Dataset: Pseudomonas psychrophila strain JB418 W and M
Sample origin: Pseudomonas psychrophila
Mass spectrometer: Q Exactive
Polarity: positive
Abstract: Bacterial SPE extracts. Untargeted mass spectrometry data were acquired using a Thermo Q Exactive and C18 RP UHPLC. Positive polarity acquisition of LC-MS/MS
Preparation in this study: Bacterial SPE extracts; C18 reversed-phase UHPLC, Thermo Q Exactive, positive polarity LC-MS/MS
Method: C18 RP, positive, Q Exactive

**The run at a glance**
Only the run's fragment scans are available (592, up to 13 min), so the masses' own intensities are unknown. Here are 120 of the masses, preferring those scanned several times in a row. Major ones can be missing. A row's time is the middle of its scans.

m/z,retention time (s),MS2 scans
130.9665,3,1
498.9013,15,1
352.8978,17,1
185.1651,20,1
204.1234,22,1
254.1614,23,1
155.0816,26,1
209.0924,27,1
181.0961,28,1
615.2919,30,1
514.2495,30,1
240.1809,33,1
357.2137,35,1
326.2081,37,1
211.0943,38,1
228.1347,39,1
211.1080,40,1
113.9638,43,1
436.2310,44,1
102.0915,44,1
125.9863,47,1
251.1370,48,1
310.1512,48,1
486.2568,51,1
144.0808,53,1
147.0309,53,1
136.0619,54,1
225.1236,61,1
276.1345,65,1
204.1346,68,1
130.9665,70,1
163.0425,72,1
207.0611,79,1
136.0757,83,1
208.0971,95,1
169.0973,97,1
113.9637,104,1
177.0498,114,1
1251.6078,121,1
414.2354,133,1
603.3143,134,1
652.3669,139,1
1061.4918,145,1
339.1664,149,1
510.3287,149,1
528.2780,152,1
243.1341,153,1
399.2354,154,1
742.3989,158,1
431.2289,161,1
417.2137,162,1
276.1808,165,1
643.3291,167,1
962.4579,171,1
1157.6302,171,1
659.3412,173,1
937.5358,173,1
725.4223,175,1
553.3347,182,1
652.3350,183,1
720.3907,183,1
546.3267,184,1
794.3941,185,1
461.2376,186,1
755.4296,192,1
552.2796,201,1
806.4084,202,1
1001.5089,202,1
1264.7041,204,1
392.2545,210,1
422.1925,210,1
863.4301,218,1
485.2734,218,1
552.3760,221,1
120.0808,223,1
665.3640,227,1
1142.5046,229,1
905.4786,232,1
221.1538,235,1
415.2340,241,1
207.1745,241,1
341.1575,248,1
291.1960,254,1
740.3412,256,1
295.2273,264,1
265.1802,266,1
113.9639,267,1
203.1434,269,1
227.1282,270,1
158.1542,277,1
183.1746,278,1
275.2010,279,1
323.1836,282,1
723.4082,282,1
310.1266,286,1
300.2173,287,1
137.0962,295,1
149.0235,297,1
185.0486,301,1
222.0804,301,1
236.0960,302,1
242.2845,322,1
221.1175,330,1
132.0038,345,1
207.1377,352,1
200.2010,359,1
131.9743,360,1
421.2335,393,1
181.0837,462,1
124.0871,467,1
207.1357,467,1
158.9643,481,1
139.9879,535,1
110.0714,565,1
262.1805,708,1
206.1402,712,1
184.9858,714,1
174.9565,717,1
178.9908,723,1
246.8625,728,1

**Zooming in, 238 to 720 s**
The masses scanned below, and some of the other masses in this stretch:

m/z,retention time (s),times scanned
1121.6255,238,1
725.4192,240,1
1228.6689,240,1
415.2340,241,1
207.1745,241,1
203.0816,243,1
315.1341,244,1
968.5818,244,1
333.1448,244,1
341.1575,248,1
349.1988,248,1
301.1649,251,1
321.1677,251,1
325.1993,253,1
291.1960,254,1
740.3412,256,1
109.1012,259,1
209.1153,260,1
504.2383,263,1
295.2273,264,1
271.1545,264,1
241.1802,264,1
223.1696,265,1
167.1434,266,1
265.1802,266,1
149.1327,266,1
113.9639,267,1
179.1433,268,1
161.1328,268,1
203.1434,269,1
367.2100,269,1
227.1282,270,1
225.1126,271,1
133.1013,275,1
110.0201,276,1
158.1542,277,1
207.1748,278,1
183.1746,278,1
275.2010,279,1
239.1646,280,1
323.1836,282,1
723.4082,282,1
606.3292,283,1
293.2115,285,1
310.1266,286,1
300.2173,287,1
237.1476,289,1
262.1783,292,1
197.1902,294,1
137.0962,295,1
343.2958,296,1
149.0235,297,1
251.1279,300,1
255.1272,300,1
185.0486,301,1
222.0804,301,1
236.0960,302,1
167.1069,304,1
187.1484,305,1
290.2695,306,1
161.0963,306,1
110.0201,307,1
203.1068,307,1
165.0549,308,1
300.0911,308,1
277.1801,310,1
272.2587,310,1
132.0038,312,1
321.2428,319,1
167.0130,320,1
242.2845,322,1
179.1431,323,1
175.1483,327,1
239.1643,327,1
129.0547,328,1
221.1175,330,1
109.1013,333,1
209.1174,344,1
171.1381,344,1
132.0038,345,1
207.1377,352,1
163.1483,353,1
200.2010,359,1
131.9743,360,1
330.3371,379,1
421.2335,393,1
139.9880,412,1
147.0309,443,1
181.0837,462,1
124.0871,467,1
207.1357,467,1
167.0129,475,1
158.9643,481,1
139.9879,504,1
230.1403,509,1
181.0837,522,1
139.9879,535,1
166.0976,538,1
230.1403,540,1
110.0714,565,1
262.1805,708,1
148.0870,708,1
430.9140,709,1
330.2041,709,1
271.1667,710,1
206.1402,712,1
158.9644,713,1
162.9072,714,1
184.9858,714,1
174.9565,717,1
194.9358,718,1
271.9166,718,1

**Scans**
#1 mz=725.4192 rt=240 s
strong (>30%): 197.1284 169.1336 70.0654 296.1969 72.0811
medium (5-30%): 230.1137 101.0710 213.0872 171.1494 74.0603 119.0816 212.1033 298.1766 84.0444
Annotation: Ion C33H57N8O10+, likely [M+H]+ of C33H56N8O10; structure open.
Peak formulas, by exact mass: 70.0654: C4H8N+; 72.0811: C4H10N+; 74.0603: C3H8NO+; 84.0444: C4H6NO+; 101.0710: C4H9N2O+; 119.0816: C4H11N2O2+; 169.1336: C9H17N2O+; 171.1494: C9H19N2O+; 197.1284: C10H17N2O2+; 212.1033: C9H14N3O3+; 213.0872: C9H13N2O4+; 230.1137: C9H16N3O4+; 296.1969: C15H26N3O3+

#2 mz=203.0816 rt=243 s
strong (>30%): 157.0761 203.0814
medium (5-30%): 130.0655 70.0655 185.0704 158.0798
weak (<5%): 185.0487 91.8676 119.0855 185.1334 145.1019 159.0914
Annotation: The ion is C11H11N2O2+.
Peak formulas, by exact mass: 130.0655: C9H8N+ (C2H3NO2 lost); 157.0761: C10H9N2+ (CH2O2 lost); 185.0704: C11H9N2O+ (H2O lost); 203.0814: C11H11N2O2+ (precursor)
Candidates for C11H10N2O2 [M+H]+, with the chance of each: 11% Imino-tryptophan, N=C(Cc1c[nH]c2ccccc12)C(=O)O; 89% other

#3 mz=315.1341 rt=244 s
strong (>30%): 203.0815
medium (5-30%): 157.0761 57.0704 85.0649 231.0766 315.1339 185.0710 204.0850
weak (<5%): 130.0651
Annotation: Ion C17H19N2O4+, likely [M+H]+ of C17H18N2O4; structure open.
Peak formulas, by exact mass: 57.0704: C4H9+; 85.0649: C5H9O+; 157.0761: C10H9N2+; 185.0710: C11H9N2O+; 203.0815: C11H11N2O2+; 231.0766: C12H11N2O3+ (C5H8O lost); 315.1339: C17H19N2O4+ (precursor)

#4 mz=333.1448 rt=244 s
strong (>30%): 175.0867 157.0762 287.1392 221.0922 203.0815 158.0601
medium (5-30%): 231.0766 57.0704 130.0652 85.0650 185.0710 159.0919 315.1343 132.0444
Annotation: Ion C17H21N2O5+, likely [M+H]+ of C17H20N2O5; structure open.
Peak formulas, by exact mass: 57.0704: C4H9+; 85.0650: C5H9O+; 130.0652: C9H8N+; 132.0444: C8H6NO+; 157.0762: C10H9N2+; 158.0601: C10H8NO+; 159.0919: C10H11N2+; 175.0867: C10H11N2O+; 185.0710: C11H9N2O+; 203.0815: C11H11N2O2+; 221.0922: C11H13N2O3+; 231.0766: C12H11N2O3+; 287.1392: C16H19N2O3+ (CH2O2 lost); 315.1343: C17H19N2O4+ (H2O lost)

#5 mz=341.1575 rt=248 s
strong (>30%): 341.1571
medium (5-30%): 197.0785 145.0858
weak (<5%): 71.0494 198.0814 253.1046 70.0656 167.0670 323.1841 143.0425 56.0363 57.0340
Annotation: Tentative composition C15H26NaO7+.
Peak formulas, by exact mass: 71.0494: C4H7O+; 145.0858: C7H13O3+; 167.0670: C7H12NaO3+; 197.0785: C8H14NaO4+; 253.1046: C11H18NaO5+ (C4H8O2 lost); 341.1571: C15H26NaO7+ (precursor)

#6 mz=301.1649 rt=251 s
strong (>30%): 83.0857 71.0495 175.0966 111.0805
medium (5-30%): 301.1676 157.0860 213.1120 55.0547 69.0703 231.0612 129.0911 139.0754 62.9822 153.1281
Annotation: Tentative composition C15H25O6+.
Peak formulas, by exact mass: 55.0547: C4H7+; 69.0703: C5H9+; 71.0495: C4H7O+; 83.0857: C6H11+; 111.0805: C7H11O+; 129.0911: C7H13O2+; 139.0754: C8H11O2+; 153.1281: C10H17O+; 157.0860: C8H13O3+; 175.0966: C8H15O4+; 213.1120: C11H17O4+ (C4H8O2 lost); 301.1676: C15H25O6+ (precursor)

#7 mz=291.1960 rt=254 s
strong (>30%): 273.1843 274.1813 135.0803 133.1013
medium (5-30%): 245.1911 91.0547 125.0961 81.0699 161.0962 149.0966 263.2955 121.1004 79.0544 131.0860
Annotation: The ion is C18H27O3+.
Peak formulas, by exact mass: 79.0544: C6H7+; 81.0699: C6H9+; 91.0547: C7H7+; 121.1004: C9H13+; 125.0961: C8H13O+; 131.0860: C10H11+; 133.1013: C10H13+; 135.0803: C9H11O+; 149.0966: C10H13O+; 161.0962: C11H13O+; 273.1843: C18H25O2+ (H2O lost)

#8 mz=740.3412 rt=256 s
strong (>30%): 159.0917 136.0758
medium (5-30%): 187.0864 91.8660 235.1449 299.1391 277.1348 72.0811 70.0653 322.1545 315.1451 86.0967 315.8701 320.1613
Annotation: The ion is C39H46N7O8+. Likely class: Carboxylic acids and derivatives.
Peak formulas, by exact mass: 70.0653: C4H8N+; 72.0811: C4H10N+; 86.0967: C5H12N+; 136.0758: C8H10NO+; 159.0917: C10H11N2+; 187.0864: C11H11N2O+; 235.1449: C13H19N2O2+; 299.1391: C17H19N2O3+; 322.1545: C19H20N3O2+

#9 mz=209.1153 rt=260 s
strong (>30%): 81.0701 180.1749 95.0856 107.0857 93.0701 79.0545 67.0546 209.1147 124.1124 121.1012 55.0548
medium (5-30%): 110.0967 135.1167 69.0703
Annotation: By mass alone: 135.1167 C10H15+, 121.1012 C9H13+, 95.0856 C7H11+, 81.0701 C6H9+, 69.0703 C5H9+, 67.0546 C5H7+, 55.0548 C4H7+. No confident formula. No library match.

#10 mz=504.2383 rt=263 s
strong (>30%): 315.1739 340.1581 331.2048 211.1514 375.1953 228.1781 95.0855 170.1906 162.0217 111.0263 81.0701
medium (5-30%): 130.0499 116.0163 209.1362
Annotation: Ion C22H38N3O8S+, likely [M+H]+ of C22H37N3O8S; structure open. Likely class: Carboxylic acids and derivatives.
Peak formulas, by exact mass: 81.0701: C6H9+; 95.0855: C7H11+; 111.0263: C6H7S+; 116.0163: C4H6NOS+; 130.0499: C5H8NO3+; 162.0217: C5H8NO3S+; 170.1906: C11H24N+; 209.1362: C13H21S+; 211.1514: C13H23S+; 228.1781: C13H26NS+; 315.1739: C15H27N2O3S+; 331.2048: C16H31N2O3S+; 340.1581: C17H26NO4S+; 375.1953: C17H31N2O5S+

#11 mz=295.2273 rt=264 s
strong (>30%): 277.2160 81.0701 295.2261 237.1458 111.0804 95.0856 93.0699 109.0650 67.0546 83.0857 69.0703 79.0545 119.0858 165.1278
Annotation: The ion is C18H31O3+.
Peak formulas, by exact mass: 67.0546: C5H7+; 69.0703: C5H9+; 79.0545: C6H7+; 81.0701: C6H9+; 83.0857: C6H11+; 93.0699: C7H9+; 95.0856: C7H11+; 109.0650: C7H9O+; 111.0804: C7H11O+; 119.0858: C9H11+; 165.1278: C11H17O+; 277.2160: C18H29O2+ (H2O lost); 295.2261: C18H31O3+ (precursor)

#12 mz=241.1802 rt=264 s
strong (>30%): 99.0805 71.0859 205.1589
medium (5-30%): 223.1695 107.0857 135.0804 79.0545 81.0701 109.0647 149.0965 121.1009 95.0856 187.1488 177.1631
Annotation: A weak lead: FA 14:2;O, C14H24O3, [M+H]+.
Peak formulas, by exact mass: 71.0859: C5H11+; 79.0545: C6H7+; 81.0701: C6H9+; 95.0856: C7H11+; 99.0805: C6H11O+; 107.0857: C8H11+; 109.0647: C7H9O+; 121.1009: C9H13+; 177.1631: C13H21+ (CH2O2 + H2O lost); 187.1488: C14H19+ (3 H2O lost); 205.1589: C14H21O+ (2 H2O lost); 223.1695: C14H23O2+ (H2O lost)

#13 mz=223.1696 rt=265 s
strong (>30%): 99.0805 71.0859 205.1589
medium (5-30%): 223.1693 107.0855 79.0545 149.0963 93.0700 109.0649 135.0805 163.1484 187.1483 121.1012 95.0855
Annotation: Elutes with scan 12, and together they fit one molecule, C14H24O3, as [M+H]+ there and [M+H-H2O]+ here. The ion is then C14H23O2+.
Peak formulas, by exact mass: 71.0859: C5H11+; 79.0545: C6H7+; 93.0700: C7H9+; 95.0855: C7H11+; 99.0805: C6H11O+; 107.0855: C8H11+; 109.0649: C7H9O+; 121.1012: C9H13+; 135.0805: C9H11O+ (C5H12O lost); 149.0963: C10H13O+ (C4H10O lost); 163.1484: C12H19+ (C2H4O2 lost); 187.1483: C14H19+ (2 H2O lost); 205.1589: C14H21O+ (H2O lost); 223.1693: C14H23O2+ (precursor)

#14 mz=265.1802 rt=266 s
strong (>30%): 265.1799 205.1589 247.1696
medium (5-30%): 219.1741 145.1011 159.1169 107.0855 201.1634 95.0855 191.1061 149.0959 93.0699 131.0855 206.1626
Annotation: The ion is C16H25O3+.
Peak formulas, by exact mass: 93.0699: C7H9+; 95.0855: C7H11+; 107.0855: C8H11+; 131.0855: C10H11+; 145.1011: C11H13+; 149.0959: C10H13O+; 159.1169: C12H15+; 191.1061: C12H15O2+ (C4H10O lost); 201.1634: C15H21+ (CH2O2 + H2O lost); 205.1589: C14H21O+ (C2H4O2 lost); 219.1741: C15H23O+ (CH2O2 lost); 247.1696: C16H23O2+ (H2O lost); 265.1799: C16H25O3+ (precursor)

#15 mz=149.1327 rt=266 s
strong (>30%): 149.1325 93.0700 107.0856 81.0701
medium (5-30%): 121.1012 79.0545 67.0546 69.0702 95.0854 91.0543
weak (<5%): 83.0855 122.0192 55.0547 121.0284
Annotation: The ion is C11H17+.
Peak formulas, by exact mass: 55.0547: C4H7+ (C7H10 lost); 67.0546: C5H7+ (C6H10 lost); 69.0702: C5H9+ (C6H8 lost); 79.0545: C6H7+ (C5H10 lost); 81.0701: C6H9+ (C5H8 lost); 83.0855: C6H11+ (C5H6 lost); 91.0543: C7H7+ (C4H10 lost); 93.0700: C7H9+ (C4H8 lost); 95.0854: C7H11+ (C4H6 lost); 107.0856: C8H11+ (C3H6 lost); 121.1012: C9H13+ (C2H4 lost); 149.1325: C11H17+ (precursor)

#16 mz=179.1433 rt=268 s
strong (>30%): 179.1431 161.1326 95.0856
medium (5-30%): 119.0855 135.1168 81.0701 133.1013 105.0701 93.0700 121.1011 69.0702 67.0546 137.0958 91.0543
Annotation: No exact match. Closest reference: 12-Hydroxy lauric acid, O=C(O)CCCCCCCCCCCO ([M+H-2H2O]+ 181.1587), shifted by -2.0157 (-H2). That gives C12H19O+. The link is tentative.
Peak formulas, by exact mass: 67.0546: C5H7+; 69.0702: C5H9+; 81.0701: C6H9+ (C6H10O lost); 91.0543: C7H7+ (C5H12O lost); 93.0700: C7H9+ (C5H10O lost); 95.0856: C7H11+ (C5H8O lost); 105.0701: C8H9+ (C4H10O lost); 119.0855: C9H11+ (C3H8O lost); 121.1011: C9H13+ (C3H6O lost); 133.1013: C10H13+ (C2H6O lost); 135.1168: C10H15+ (C2H4O lost); 137.0958: C9H13O+ (C3H6 lost); 161.1326: C12H17+ (H2O lost); 179.1431: C12H19O+ (precursor)

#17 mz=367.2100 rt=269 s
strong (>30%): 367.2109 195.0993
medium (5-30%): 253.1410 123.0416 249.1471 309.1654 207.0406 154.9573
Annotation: Tentative composition C18H32NaO6+.
Peak formulas, by exact mass: 123.0416: C5H8NaO2+; 195.0993: C9H16NaO3+; 249.1471: C13H22NaO3+; 253.1410: C12H22NaO4+; 367.2109: C18H32NaO6+ (precursor)

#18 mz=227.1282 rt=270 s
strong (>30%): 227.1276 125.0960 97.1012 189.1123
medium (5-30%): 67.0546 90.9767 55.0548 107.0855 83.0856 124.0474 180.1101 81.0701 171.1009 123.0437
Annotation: The ion is C12H19O4+.
Peak formulas, by exact mass: 55.0548: C4H7+; 67.0546: C5H7+; 81.0701: C6H9+; 83.0856: C6H11+; 97.1012: C7H13+; 107.0855: C8H11+; 123.0437: C7H7O2+; 125.0960: C8H13O+; 171.1009: C9H15O3+ (C3H4O lost); 189.1123: C9H17O4+ (C3H2 lost); 227.1276: C12H19O4+ (precursor)

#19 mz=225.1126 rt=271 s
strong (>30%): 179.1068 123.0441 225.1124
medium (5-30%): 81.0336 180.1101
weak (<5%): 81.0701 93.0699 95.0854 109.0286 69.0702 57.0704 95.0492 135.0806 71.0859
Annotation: Ion C12H17O4+, likely [M+H]+ of C12H16O4; structure open.
Peak formulas, by exact mass: 81.0336: C5H5O+; 81.0701: C6H9+; 93.0699: C7H9+; 123.0441: C7H7O2+; 179.1068: C11H15O2+ (CH2O2 lost); 225.1124: C12H17O4+ (precursor)

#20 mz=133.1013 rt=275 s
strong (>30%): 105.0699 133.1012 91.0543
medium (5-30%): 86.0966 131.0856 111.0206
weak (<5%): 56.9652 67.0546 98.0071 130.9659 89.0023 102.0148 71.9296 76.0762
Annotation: Losses from the precursor: C2H4 to 105.0699, C3H6 to 91.0543. By mass alone: 131.0856 C10H11+, 105.0699 C8H9+, 91.0543 C7H7+. No confident formula. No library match.

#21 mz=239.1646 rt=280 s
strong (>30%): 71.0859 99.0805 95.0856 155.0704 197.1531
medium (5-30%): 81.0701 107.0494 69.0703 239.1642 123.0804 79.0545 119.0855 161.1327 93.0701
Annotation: The ion is C14H23O3+.
Peak formulas, by exact mass: 69.0703: C5H9+; 71.0859: C5H11+; 79.0545: C6H7+; 81.0701: C6H9+; 93.0701: C7H9+; 95.0856: C7H11+; 99.0805: C6H11O+; 107.0494: C7H7O+; 119.0855: C9H11+; 123.0804: C8H11O+; 155.0704: C8H11O3+ (C6H12 lost); 161.1327: C12H17+ (C2H6O3 lost); 197.1531: C12H21O2+ (C2H2O lost); 239.1642: C14H23O3+ (precursor)

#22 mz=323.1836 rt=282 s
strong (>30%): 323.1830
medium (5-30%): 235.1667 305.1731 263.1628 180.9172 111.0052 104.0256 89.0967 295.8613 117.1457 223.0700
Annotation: Tentative composition C16H28NaO5+.
Peak formulas, by exact mass: 89.0967: C5H13O+; 104.0256: C7H4O+•; 111.0052: C3H4NaO3+; 235.1667: C13H24NaO2+ (C3H4O3 lost); 263.1628: C14H24NaO3+ (C2H4O2 lost); 305.1731: C16H26NaO4+ (H2O lost); 323.1830: C16H28NaO5+ (precursor)

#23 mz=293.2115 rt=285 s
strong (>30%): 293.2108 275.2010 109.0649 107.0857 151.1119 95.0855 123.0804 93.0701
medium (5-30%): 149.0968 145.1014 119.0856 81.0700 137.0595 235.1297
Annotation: The ion is C18H29O3+.
Peak formulas, by exact mass: 81.0700: C6H9+; 93.0701: C7H9+; 95.0855: C7H11+; 107.0857: C8H11+; 109.0649: C7H9O+; 119.0856: C9H11+; 123.0804: C8H11O+; 137.0595: C8H9O2+; 145.1014: C11H13+; 149.0968: C10H13O+; 151.1119: C10H15O+; 275.2010: C18H27O2+ (H2O lost); 293.2108: C18H29O3+ (precursor)

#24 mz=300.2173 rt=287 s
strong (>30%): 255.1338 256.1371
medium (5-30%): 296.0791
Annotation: Tentative composition C16H30NO4+.

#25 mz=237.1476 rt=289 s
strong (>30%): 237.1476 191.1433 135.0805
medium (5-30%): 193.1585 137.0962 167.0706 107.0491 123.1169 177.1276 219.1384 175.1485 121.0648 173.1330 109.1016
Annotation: The ion is C14H21O3+.
Peak formulas, by exact mass: 107.0491: C7H7O+; 109.1016: C8H13+; 121.0648: C8H9O+; 123.1169: C9H15+; 135.0805: C9H11O+; 137.0962: C9H13O+; 167.0706: C9H11O3+ (C5H10 lost); 173.1330: C13H17+ (CH2O2 + H2O lost); 175.1485: C13H19+ (CH2O3 lost); 177.1276: C12H17O+ (C2H4O2 lost); 191.1433: C13H19O+ (CH2O2 lost); 193.1585: C13H21O+ (CO2 lost); 219.1384: C14H19O2+ (H2O lost); 237.1476: C14H21O3+ (precursor)

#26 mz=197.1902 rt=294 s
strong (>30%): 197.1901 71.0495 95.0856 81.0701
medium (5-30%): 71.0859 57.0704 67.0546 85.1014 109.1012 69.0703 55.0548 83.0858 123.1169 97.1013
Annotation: The ion is C13H25O+.
Peak formulas, by exact mass: 55.0548: C4H7+; 57.0704: C4H9+; 67.0546: C5H7+; 69.0703: C5H9+; 71.0495: C4H7O+; 71.0859: C5H11+; 81.0701: C6H9+; 83.0858: C6H11+; 85.1014: C6H13+; 95.0856: C7H11+; 97.1013: C7H13+; 109.1012: C8H13+ (C5H12O lost); 123.1169: C9H15+ (C4H10O lost); 197.1901: C13H25O+ (precursor)

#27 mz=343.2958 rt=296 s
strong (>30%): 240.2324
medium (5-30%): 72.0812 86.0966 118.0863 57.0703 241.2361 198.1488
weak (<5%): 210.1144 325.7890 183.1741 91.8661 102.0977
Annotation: The ion is C19H39N2O3+. Likely class: Carboxylic acids and derivatives.
Peak formulas, by exact mass: 57.0703: C4H9+; 72.0812: C4H10N+; 86.0966: C5H12N+; 118.0863: C5H12NO2+; 198.1488: C11H20NO2+; 240.2324: C15H30NO+

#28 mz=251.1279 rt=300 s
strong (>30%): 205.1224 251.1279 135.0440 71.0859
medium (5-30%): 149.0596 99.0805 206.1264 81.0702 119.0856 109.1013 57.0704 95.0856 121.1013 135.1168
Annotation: Ion C14H19O4+, likely [M+H]+ of C14H18O4; structure open.
Peak formulas, by exact mass: 57.0704: C4H9+; 71.0859: C5H11+; 81.0702: C6H9+; 95.0856: C7H11+; 99.0805: C6H11O+; 109.1013: C8H13+; 119.0856: C9H11+; 121.1013: C9H13+; 135.0440: C8H7O2+; 135.1168: C10H15+; 149.0596: C9H9O2+; 205.1224: C13H17O2+ (CH2O2 lost); 251.1279: C14H19O4+ (precursor)

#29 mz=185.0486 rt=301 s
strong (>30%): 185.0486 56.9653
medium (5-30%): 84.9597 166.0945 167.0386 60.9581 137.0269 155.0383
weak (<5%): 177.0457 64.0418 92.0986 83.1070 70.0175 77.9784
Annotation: Losses from the precursor: H2O to 167.0386, CH2O to 155.0383. No confident formula. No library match.

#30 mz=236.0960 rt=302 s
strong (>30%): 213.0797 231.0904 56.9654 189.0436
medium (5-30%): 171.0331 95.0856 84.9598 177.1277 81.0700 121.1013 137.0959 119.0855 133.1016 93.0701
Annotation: Likely calcium adduct ion: CaC11H18NO2+.

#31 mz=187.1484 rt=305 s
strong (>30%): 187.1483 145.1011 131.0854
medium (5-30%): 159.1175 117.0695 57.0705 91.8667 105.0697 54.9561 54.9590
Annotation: The ion is C14H19+.
Peak formulas, by exact mass: 57.0705: C4H9+; 105.0697: C8H9+ (C6H10 lost); 117.0695: C9H9+ (C5H10 lost); 131.0854: C10H11+ (C4H8 lost); 145.1011: C11H13+ (C3H6 lost); 159.1175: C12H15+ (C2H4 lost); 187.1483: C14H19+ (precursor)

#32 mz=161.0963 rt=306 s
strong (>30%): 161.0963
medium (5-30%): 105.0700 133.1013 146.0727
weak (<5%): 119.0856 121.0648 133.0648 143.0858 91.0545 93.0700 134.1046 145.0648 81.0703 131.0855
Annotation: The ion is C11H13O+.
Peak formulas, by exact mass: 81.0703: C6H9+ (C5H4O lost); 91.0545: C7H7+ (C4H6O lost); 93.0700: C7H9+ (C4H4O lost); 105.0700: C8H9+ (C3H4O lost); 119.0856: C9H11+ (C2H2O lost); 121.0648: C8H9O+ (C3H4 lost); 131.0855: C10H11+ (CH2O lost); 133.0648: C9H9O+ (C2H4 lost); 133.1013: C10H13+ (CO lost); 143.0858: C11H11+ (H2O lost); 145.0648: C10H9O+ (CH4 lost); 146.0727: C10H10O+•; 161.0963: C11H13O+ (precursor)

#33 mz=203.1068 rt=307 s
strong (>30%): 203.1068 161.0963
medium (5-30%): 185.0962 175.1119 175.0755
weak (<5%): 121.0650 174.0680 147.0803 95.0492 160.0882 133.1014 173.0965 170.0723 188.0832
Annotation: The ion is C13H15O2+.
Peak formulas, by exact mass: 95.0492: C6H7O+; 121.0650: C8H9O+ (C5H6O lost); 133.1014: C10H13+ (C3H2O2 lost); 147.0803: C10H11O+ (C3H4O lost); 161.0963: C11H13O+ (C2H2O lost); 173.0965: C12H13O+ (CH2O lost); 175.0755: C11H11O2+ (C2H4 lost); 175.1119: C12H15O+ (CO lost); 185.0962: C13H13O+ (H2O lost); 203.1068: C13H15O2+ (precursor)

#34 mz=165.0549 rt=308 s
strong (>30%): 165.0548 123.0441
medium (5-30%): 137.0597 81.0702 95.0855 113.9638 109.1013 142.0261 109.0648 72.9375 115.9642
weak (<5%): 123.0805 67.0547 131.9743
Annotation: The ion is C9H9O3+.
Peak formulas, by exact mass: 67.0547: C5H7+ (C4H2O3 lost); 81.0702: C6H9+ (C3O3 lost); 109.0648: C7H9O+ (C2O2 lost); 123.0441: C7H7O2+ (C2H2O lost); 137.0597: C8H9O2+ (CO lost); 165.0548: C9H9O3+ (precursor)

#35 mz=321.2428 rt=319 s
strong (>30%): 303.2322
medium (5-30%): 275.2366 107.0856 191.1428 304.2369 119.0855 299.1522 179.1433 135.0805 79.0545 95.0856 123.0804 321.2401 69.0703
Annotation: The ion is C20H33O3+.
Peak formulas, by exact mass: 69.0703: C5H9+; 79.0545: C6H7+; 95.0856: C7H11+; 107.0856: C8H11+; 119.0855: C9H11+; 123.0804: C8H11O+; 135.0805: C9H11O+; 179.1433: C12H19O+; 191.1428: C13H19O+; 275.2366: C19H31O+ (CH2O2 lost); 303.2322: C20H31O2+ (H2O lost); 321.2401: C20H33O3+ (precursor)

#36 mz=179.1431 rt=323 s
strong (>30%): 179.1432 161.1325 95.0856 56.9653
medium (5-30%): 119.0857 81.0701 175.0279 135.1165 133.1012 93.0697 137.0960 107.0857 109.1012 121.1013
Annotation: The ion is C12H19O+.
Peak formulas, by exact mass: 81.0701: C6H9+ (C6H10O lost); 93.0697: C7H9+ (C5H10O lost); 95.0856: C7H11+ (C5H8O lost); 107.0857: C8H11+ (C4H8O lost); 109.1012: C8H13+ (C4H6O lost); 119.0857: C9H11+ (C3H8O lost); 121.1013: C9H13+ (C3H6O lost); 133.1012: C10H13+ (C2H6O lost); 135.1165: C10H15+ (C2H4O lost); 137.0960: C9H13O+ (C3H6 lost); 161.1325: C12H17+ (H2O lost); 179.1432: C12H19O+ (precursor)

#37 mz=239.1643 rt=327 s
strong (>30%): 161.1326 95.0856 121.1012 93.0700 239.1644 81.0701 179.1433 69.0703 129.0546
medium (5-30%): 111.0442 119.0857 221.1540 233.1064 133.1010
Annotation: The ion is C14H23O3+.
Peak formulas, by exact mass: 69.0703: C5H9+; 81.0701: C6H9+; 93.0700: C7H9+; 95.0856: C7H11+; 111.0442: C6H7O2+; 119.0857: C9H11+; 121.1012: C9H13+; 129.0546: C6H9O3+; 133.1010: C10H13+; 161.1326: C12H17+ (C2H6O3 lost); 179.1433: C12H19O+ (C2H4O2 lost); 221.1540: C14H21O2+ (H2O lost); 239.1644: C14H23O3+ (precursor)

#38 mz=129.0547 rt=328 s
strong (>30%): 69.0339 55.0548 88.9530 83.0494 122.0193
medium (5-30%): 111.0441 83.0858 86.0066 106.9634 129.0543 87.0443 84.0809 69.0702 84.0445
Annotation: Ion C6H9O3+, likely [M+H]+ of C6H8O3; structure open.
Peak formulas, by exact mass: 55.0548: C4H7+ (C2H2O3 lost); 69.0339: C4H5O+ (C2H4O2 lost); 83.0494: C5H7O+ (CH2O2 lost); 87.0443: C4H7O2+ (C2H2O lost); 111.0441: C6H7O2+ (H2O lost); 129.0543: C6H9O3+ (precursor)
Candidates for C6H8O3 [M+H]+, with the chance of each: 15% 2-Acetylbutyrolactone, CC(=O)C1CCOC1=O; 6% 5-acetyloxolan-2-one, CC(=O)C1CCC(=O)O1; 6% 3,3a,4,6a-tetrahydro-2H-furo[2,3-b]furan-5-one, O=C1CC2CCOC2O1; 73% other

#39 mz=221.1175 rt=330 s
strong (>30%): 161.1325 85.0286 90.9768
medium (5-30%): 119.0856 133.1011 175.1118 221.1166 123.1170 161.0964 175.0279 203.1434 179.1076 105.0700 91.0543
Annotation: The ion is C13H17O3+.
Peak formulas, by exact mass: 85.0286: C4H5O2+; 91.0543: C7H7+; 105.0700: C8H9+; 119.0856: C9H11+; 123.1170: C9H15+ (C4H2O3 lost); 133.1011: C10H13+ (C3H4O3 lost); 161.0964: C11H13O+ (C2H4O2 lost); 175.1118: C12H15O+ (CH2O2 lost); 179.1076: C11H15O2+ (C2H2O lost); 221.1166: C13H17O3+ (precursor)

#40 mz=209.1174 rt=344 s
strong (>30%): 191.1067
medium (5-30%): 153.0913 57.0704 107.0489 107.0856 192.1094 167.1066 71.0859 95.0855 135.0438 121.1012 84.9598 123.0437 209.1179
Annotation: The ion is C12H17O3+.
Peak formulas, by exact mass: 57.0704: C4H9+; 71.0859: C5H11+; 95.0855: C7H11+; 107.0489: C7H7O+; 107.0856: C8H11+; 121.1012: C9H13+ (C3H4O3 lost); 123.0437: C7H7O2+ (C5H10O lost); 135.0438: C8H7O2+ (C4H10O lost); 153.0913: C9H13O2+ (C3H4O lost); 167.1066: C10H15O2+ (C2H2O lost); 191.1067: C12H15O2+ (H2O lost); 209.1179: C12H17O3+ (precursor)

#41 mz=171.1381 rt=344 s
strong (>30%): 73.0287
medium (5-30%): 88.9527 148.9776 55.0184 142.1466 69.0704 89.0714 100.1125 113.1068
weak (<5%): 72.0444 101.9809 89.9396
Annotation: Likely the lipid FA 10:1 (C10H18O2, [M+H]+).
Peak formulas, by exact mass: 55.0184: C3H3O+; 69.0704: C5H9+; 73.0287: C3H5O2+ (C7H14 lost)

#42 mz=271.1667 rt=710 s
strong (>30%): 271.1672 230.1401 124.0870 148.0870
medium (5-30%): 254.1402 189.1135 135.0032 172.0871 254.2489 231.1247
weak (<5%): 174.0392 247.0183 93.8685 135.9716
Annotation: Tentative composition C14H19N6+.
Peak formulas, by exact mass: 124.0870: C6H10N3+; 148.0870: C8H10N3+; 172.0871: C10H10N3+ (C4H9N3 lost); 189.1135: C10H13N4+ (C4H6N2 lost); 230.1401: C12H16N5+ (C2H3N lost); 254.1402: C14H16N5+ (NH3 lost); 271.1672: C14H19N6+ (precursor)

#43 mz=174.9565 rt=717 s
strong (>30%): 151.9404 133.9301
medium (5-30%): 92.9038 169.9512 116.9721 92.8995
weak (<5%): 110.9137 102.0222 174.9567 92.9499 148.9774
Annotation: Likely inorganic or metal-containing ion.

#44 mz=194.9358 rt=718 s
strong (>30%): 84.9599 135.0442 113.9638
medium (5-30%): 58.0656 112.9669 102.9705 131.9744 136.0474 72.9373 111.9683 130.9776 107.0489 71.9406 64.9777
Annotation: Likely inorganic or metal-containing ion.

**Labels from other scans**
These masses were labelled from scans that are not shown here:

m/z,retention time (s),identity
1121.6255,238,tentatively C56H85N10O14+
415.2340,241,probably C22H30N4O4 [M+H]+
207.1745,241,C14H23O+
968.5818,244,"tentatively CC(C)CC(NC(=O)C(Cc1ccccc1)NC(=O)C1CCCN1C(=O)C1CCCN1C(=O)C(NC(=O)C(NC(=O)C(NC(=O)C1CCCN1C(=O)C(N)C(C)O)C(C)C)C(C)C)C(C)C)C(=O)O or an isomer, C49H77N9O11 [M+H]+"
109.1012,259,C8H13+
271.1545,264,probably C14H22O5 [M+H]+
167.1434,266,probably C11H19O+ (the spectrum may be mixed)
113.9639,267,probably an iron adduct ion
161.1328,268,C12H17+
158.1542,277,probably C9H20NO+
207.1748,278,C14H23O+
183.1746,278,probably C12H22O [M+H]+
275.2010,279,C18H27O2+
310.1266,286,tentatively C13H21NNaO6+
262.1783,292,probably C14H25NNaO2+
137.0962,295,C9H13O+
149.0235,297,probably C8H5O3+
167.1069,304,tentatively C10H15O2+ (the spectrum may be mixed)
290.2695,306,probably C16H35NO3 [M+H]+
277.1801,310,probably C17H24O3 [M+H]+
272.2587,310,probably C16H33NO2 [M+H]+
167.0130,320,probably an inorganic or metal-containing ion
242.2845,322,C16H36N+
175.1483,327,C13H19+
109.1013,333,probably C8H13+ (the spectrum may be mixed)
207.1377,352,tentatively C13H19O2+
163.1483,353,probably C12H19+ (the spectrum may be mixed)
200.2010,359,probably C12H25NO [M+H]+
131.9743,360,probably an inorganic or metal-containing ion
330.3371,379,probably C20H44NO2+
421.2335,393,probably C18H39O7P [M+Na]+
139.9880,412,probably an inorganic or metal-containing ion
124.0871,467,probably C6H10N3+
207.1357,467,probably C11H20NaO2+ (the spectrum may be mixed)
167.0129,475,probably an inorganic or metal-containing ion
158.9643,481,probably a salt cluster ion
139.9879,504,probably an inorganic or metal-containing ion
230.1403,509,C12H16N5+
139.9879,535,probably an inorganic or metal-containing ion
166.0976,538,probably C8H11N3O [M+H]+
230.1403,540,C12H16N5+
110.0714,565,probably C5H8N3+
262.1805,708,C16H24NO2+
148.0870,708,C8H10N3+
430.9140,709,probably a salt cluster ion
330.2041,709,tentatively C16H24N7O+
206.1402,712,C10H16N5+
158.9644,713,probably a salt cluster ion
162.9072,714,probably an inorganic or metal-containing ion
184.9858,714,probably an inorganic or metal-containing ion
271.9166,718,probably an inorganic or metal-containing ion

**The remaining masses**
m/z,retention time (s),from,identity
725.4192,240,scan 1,probably C33H56N8O10 [M+H]+
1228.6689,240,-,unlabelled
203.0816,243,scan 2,C11H11N2O2+
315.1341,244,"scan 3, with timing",probably [M+H-H2O]+ of the molecule that gives 333.1448 (C17H20N2O5)
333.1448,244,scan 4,probably C17H20N2O5 [M+H]+
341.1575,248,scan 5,tentatively C15H26NaO7+
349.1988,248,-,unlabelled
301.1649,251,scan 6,tentatively C15H25O6+
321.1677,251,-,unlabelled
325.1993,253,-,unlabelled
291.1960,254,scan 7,C18H27O3+
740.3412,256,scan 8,C39H46N7O8+
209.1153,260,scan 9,unlabelled
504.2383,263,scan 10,probably C22H37N3O8S [M+H]+
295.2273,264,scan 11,C18H31O3+
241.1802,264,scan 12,"tentatively FA 14:2;O, C14H24O3 [M+H]+"
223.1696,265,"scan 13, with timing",probably [M+H-H2O]+ of the molecule that gives 241.1802 (tentatively FA 14:2;O)
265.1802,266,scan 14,C16H25O3+
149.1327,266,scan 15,C11H17+
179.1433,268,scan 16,C12H19O+
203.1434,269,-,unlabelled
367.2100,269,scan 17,tentatively C18H32NaO6+
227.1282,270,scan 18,C12H19O4+
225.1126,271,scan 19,probably C12H16O4 [M+H]+
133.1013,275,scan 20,unlabelled
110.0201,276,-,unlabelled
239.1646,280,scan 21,C14H23O3+
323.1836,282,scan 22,tentatively C16H28NaO5+
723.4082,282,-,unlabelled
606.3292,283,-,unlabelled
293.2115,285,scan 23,C18H29O3+
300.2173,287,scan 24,tentatively C16H30NO4+
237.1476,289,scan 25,C14H21O3+
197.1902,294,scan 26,C13H25O+
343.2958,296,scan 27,C19H39N2O3+
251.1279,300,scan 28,probably C14H18O4 [M+H]+
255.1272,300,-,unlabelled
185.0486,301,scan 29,unlabelled
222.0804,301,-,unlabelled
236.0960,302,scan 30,probably a calcium adduct ion
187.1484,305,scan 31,C14H19+
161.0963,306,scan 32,C11H13O+
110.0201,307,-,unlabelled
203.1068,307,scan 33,C13H15O2+
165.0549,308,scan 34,C9H9O3+
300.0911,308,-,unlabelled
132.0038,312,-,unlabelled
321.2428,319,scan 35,C20H33O3+
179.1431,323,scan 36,C12H19O+
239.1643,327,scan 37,C14H23O3+
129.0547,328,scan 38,probably C6H8O3 [M+H]+
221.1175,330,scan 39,C13H17O3+
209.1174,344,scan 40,C12H17O3+
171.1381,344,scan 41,"likely FA 10:1, C10H18O2 [M+H]+"
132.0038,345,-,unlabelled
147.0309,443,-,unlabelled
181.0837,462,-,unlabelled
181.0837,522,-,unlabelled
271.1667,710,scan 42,tentatively C14H19N6+
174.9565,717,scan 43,probably an inorganic or metal-containing ion
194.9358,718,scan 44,probably an inorganic or metal-containing ion

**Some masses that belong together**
- At 244 s, 2 masses probably come from one molecule, C17H20N2O5: 333.1448 [M+H]+ and 315.1341 [M+H-H2O]+.
- At 264 s, 2 masses probably come from one molecule, tentatively FA 14:2;O (C14H24O3): 241.1802 [M+H]+ and 223.1696 [M+H-H2O]+.